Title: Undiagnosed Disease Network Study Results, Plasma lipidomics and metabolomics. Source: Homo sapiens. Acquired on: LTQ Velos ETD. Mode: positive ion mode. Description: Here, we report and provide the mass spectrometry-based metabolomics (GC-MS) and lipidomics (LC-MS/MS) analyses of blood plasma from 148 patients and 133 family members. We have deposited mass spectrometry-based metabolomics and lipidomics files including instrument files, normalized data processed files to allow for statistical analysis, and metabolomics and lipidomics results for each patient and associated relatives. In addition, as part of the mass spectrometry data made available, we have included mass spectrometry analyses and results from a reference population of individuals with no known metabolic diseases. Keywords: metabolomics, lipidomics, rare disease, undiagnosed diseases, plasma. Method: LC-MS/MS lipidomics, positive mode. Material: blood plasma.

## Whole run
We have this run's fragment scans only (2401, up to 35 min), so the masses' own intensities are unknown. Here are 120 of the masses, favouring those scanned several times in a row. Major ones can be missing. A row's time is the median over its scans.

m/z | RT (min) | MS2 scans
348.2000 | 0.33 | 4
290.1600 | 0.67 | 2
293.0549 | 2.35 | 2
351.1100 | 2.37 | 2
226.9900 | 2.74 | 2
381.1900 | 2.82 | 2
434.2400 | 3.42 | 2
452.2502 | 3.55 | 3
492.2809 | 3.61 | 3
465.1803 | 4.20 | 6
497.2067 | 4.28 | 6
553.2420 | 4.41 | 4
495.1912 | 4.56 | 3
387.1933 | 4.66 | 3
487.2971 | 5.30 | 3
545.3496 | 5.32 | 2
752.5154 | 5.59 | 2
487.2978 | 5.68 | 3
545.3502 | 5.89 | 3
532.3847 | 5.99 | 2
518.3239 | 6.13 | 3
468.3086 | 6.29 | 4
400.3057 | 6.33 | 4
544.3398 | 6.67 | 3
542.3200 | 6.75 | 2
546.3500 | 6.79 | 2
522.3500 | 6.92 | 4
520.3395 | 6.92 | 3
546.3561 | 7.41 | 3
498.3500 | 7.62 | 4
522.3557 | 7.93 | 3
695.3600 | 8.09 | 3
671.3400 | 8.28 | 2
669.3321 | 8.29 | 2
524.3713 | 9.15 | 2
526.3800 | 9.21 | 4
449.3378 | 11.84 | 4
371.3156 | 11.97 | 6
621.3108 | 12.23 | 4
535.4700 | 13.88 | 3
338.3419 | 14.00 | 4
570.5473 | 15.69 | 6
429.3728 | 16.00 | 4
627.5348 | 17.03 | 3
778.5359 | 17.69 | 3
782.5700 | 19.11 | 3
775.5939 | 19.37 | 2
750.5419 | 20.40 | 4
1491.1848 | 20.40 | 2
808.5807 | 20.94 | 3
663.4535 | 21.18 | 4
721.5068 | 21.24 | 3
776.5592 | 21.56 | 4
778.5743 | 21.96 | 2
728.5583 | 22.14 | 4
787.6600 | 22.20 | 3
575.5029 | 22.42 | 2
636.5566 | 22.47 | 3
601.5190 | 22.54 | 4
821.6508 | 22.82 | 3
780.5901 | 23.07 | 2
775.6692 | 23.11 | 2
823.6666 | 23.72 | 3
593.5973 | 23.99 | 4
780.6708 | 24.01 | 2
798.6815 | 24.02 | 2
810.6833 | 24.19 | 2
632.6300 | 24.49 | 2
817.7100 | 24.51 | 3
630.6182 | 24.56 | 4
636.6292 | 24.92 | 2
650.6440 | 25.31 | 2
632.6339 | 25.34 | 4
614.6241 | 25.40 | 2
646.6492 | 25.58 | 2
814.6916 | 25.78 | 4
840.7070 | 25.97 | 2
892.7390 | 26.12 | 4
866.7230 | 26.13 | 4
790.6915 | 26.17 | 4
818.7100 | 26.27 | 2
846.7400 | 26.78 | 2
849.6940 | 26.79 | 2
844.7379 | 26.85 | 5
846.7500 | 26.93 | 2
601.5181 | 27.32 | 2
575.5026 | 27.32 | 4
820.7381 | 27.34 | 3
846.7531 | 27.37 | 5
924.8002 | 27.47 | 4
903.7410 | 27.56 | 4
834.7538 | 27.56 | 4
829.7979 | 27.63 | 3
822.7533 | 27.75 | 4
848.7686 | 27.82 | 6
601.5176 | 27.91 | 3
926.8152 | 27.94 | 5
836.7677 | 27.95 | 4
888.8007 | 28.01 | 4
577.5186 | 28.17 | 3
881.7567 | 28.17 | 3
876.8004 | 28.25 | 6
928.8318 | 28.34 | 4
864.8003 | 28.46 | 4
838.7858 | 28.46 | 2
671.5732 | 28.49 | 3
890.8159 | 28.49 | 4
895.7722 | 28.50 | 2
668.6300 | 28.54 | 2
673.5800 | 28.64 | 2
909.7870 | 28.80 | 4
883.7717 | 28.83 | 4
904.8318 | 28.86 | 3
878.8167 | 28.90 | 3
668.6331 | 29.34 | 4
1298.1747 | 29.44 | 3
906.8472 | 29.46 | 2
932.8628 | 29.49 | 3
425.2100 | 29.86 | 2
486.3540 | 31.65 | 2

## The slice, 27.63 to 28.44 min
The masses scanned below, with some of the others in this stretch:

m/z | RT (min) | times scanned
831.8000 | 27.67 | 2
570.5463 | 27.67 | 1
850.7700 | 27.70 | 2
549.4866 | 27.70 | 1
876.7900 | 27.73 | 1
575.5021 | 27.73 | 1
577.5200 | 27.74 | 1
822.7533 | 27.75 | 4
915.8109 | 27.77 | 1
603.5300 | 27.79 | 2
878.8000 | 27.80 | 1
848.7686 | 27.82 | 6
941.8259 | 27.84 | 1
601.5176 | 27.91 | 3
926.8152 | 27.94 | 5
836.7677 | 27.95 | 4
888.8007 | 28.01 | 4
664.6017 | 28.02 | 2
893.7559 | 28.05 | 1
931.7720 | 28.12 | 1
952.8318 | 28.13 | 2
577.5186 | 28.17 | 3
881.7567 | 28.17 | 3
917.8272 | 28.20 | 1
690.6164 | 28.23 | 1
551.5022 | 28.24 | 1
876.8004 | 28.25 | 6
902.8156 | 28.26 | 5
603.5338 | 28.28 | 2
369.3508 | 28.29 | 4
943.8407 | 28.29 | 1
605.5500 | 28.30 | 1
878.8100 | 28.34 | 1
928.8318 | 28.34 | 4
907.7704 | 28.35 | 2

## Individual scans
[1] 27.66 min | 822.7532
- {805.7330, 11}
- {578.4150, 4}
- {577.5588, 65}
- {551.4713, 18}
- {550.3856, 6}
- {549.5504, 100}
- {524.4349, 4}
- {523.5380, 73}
Best ion formula, uncertain: C51H100NO6+. This scan alone may not settle the call.

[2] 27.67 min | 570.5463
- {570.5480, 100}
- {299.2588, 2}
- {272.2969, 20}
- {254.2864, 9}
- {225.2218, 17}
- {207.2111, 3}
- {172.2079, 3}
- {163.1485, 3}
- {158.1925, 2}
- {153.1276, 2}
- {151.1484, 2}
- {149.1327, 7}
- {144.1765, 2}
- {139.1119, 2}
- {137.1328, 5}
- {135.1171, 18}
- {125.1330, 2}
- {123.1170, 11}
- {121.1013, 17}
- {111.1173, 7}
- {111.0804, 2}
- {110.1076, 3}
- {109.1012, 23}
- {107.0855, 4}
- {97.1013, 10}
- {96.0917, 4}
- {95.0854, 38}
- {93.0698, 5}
Best ion formula, uncertain: C35H72NO4+. This scan alone may not settle the call.
Peak formulas, by exact mass: 570.5480 = C35H72NO4+ precursor; 299.2588 = C18H35O3+; 225.2218 = C15H29O+; 207.2111 = C15H27+; 163.1485 = C12H19+; 153.1276 = C10H17O+; 151.1484 = C11H19+; 149.1327 = C11H17+; 139.1119 = C9H15O+; 137.1328 = C10H17+; 135.1171 = C10H15+; 125.1330 = C9H17+; 123.1170 = C9H15+; 121.1013 = C9H13+; 111.1173 = C8H15+; 111.0804 = C7H11O+; 109.1012 = C8H13+; 107.0855 = C8H11+; 97.1013 = C7H13+; 95.0854 = C7H11+; 93.0698 = C7H9+

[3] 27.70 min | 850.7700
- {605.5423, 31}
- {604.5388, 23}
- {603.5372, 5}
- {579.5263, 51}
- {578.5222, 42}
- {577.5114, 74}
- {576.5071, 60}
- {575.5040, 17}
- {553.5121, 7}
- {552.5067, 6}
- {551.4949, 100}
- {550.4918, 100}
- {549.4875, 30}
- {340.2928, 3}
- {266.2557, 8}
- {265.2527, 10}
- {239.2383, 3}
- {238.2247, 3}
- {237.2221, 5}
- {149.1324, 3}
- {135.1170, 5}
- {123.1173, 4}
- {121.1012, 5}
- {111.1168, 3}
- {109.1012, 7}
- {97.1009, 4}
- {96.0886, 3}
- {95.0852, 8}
By mass alone: 121.1012 C9H13+, 109.1012 C8H13+, 95.0852 C7H11+.

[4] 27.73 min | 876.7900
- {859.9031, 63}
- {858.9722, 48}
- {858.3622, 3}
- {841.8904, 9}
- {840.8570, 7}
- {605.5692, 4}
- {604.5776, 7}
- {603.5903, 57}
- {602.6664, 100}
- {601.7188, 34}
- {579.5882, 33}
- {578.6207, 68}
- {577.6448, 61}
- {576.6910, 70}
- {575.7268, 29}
Best ion formula, uncertain: C55H104NO6+. What was isolated is the M+2 isotope of that ion.

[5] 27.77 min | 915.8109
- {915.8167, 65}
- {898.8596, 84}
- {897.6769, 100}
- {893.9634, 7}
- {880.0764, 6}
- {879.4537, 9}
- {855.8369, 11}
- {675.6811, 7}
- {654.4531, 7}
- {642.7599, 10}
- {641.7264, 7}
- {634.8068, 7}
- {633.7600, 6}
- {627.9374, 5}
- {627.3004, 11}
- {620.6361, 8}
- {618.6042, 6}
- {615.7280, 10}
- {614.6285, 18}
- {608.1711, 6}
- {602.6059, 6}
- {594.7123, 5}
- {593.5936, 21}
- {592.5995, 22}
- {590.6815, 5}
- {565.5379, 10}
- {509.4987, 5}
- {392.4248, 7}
Best ion formula, uncertain: C57H107N2O6+. This ion alone may not settle the call.

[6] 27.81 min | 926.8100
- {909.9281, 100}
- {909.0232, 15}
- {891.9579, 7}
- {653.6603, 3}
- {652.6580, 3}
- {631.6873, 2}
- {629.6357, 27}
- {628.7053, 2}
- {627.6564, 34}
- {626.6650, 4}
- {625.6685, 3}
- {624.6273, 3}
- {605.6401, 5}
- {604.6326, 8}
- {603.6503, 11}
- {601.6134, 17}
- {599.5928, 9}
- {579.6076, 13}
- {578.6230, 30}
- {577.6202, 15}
Best ion formula, uncertain: C59H106NO6+. What was isolated is the M+2 isotope of that ion.

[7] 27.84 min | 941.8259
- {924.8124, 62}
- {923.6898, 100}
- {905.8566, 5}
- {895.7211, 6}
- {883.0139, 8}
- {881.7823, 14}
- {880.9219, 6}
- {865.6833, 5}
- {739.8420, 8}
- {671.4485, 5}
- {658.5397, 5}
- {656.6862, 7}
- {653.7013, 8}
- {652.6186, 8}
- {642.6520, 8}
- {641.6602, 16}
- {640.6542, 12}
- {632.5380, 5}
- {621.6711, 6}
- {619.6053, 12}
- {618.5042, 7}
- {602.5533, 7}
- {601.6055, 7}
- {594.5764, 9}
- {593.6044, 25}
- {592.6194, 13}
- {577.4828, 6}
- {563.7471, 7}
Ion formula C59H109N2O6+; adduct and structure open. This ion alone may not settle the call.

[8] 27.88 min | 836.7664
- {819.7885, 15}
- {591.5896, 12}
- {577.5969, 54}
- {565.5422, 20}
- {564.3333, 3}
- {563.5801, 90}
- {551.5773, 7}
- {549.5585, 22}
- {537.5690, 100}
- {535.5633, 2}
Best ion formula, uncertain: C52H102NO6+. This scan alone may not settle the call.

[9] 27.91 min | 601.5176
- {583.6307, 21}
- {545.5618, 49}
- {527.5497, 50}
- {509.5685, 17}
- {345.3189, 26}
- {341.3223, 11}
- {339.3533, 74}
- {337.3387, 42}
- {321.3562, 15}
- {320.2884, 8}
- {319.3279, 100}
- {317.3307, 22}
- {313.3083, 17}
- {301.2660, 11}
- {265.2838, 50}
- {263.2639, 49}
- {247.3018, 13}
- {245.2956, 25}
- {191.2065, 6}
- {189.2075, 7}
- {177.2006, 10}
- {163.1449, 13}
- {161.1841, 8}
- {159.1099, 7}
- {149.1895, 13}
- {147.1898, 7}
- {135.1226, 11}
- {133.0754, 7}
Best ion formula, uncertain: C39H69O4+. This scan alone may not settle the call.

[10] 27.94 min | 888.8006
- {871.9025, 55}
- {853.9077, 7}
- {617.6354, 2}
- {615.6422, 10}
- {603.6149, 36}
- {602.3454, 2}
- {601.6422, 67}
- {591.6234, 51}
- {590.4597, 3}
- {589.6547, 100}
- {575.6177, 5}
Best ion formula, uncertain: C56H106NO6+. This scan alone may not settle the call.

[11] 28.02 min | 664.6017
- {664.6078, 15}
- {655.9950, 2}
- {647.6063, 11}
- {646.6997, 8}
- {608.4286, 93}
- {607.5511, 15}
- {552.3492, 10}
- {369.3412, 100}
Best ion formula, uncertain: C45H78NO2+. This scan alone may not settle the call.

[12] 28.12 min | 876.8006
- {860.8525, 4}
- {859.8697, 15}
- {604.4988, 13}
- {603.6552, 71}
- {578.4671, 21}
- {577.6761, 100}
Ion formula C55H106NO6+; adduct and structure open. This scan alone may not settle the call.

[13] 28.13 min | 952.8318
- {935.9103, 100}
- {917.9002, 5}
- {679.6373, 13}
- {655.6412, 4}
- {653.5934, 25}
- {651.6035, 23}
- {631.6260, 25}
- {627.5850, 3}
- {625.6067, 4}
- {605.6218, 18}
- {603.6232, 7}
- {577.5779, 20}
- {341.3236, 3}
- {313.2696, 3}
Best ion formula, uncertain: C61H110NO6+. This scan alone may not settle the call.

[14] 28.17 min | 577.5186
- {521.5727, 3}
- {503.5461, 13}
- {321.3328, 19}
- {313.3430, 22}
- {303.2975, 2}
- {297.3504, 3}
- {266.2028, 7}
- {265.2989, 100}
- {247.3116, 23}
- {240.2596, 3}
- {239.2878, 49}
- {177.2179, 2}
Best ion formula, uncertain: C37H69O4+. This scan alone may not settle the call.

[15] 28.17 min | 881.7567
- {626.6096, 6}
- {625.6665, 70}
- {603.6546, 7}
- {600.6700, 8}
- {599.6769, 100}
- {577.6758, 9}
Ion formula C55H102NaO6+; adduct and structure open. This scan alone may not settle the call.

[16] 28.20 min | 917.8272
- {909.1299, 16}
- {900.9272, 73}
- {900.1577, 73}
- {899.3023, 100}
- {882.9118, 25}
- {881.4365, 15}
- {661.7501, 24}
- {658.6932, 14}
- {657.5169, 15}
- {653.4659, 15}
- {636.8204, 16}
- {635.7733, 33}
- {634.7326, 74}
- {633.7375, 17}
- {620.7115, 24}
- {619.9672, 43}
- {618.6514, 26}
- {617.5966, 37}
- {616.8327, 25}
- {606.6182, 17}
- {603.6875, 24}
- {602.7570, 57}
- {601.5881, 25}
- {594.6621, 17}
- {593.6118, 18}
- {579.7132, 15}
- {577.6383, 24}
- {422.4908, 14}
Best ion formula, uncertain: C57H109N2O6+. This scan alone may not settle the call.

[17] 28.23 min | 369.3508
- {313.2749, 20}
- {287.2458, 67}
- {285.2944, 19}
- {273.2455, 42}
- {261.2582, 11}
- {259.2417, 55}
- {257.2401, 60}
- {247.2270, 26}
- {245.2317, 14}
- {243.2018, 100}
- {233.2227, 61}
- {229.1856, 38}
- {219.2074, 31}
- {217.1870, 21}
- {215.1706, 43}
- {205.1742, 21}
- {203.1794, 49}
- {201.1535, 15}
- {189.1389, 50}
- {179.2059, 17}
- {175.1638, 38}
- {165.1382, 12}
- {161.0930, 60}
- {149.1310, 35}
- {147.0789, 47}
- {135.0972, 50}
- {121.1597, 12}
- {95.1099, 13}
Best ion formula, uncertain: C27H45+. This scan alone may not settle the call. Much of the strong signal is not assigned to this ion.

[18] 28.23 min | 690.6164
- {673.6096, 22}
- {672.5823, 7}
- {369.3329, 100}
Best ion formula, uncertain: C47H80NO2+. This scan alone may not settle the call. Much of the strong signal is not assigned to this ion.

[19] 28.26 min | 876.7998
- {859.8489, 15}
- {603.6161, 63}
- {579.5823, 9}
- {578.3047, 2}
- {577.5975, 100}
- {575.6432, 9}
Ion formula C55H106NO6+; adduct and structure open. This scan alone may not settle the call.

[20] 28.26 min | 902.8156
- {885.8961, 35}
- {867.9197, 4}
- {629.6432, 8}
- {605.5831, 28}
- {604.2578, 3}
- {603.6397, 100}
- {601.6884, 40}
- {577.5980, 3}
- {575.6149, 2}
Best ion formula, uncertain: C57H108NO6+. This scan alone may not settle the call.

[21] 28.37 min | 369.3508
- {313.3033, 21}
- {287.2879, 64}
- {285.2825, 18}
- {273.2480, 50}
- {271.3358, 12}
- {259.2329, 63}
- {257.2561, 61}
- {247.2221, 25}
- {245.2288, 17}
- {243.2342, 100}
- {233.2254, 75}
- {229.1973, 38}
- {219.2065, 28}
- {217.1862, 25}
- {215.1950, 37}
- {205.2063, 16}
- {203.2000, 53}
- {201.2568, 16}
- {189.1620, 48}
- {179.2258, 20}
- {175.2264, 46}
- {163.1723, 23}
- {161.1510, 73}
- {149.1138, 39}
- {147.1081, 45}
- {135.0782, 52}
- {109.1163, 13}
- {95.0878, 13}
Ion formula C27H45+; adduct and structure open. This scan alone may not settle the call. Much of the strong signal is not assigned to this ion.

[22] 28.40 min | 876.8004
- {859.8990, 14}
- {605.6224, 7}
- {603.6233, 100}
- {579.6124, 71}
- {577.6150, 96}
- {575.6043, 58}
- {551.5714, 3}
Ion formula C55H106NO6+; adduct and structure open. This scan alone may not settle the call.

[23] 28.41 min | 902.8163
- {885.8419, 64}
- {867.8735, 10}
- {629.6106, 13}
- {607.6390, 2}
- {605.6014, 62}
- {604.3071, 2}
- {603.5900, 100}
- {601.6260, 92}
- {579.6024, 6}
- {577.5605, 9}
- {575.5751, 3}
Ion formula C57H108NO6+; adduct and structure open.

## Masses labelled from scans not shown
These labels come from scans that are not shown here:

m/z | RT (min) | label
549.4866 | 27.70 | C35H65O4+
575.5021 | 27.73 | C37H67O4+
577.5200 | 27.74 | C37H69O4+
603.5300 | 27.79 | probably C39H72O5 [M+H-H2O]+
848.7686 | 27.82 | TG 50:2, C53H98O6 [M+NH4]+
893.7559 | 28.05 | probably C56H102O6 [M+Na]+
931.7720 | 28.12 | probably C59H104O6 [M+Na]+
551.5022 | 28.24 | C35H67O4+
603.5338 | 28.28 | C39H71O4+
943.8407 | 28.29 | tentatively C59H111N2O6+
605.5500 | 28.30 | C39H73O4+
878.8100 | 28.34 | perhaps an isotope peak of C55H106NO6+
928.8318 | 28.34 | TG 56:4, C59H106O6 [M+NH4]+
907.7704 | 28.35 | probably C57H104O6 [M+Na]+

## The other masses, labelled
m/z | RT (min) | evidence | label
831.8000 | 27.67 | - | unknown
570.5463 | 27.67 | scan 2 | tentatively C35H72NO4+
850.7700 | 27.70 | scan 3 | unknown
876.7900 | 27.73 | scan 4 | perhaps an isotope peak of C55H104NO6+
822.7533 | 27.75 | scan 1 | tentatively C51H100NO6+
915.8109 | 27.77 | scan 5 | tentatively C57H107N2O6+
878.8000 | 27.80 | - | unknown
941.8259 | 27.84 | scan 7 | probably C59H109N2O6+
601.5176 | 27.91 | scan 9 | tentatively C39H69O4+
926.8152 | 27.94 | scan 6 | perhaps an isotope peak of C59H106NO6+
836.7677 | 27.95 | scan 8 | tentatively C52H102NO6+
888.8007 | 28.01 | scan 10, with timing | probably [M+NH4]+ of the molecule that gives 893.7559 (C56H102O6)
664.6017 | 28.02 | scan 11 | tentatively C45H78NO2+
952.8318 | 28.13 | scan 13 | tentatively C61H110NO6+
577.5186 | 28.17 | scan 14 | tentatively C37H69O4+
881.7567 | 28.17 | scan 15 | probably C55H102NaO6+
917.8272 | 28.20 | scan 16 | tentatively C57H109N2O6+
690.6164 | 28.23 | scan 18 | tentatively C47H80NO2+ (the spectrum may be mixed)
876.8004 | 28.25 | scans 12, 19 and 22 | probably C55H106NO6+
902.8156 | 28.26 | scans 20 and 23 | tentatively C57H108NO6+
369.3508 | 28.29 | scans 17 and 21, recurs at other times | tentatively C27H45+ (the spectrum may be mixed) (perhaps background, or a peak's tail)

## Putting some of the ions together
- At 28.05 min, 2 masses probably come from one molecule, C56H102O6: 893.7559 [M+Na]+ and 888.8007 [M+NH4]+.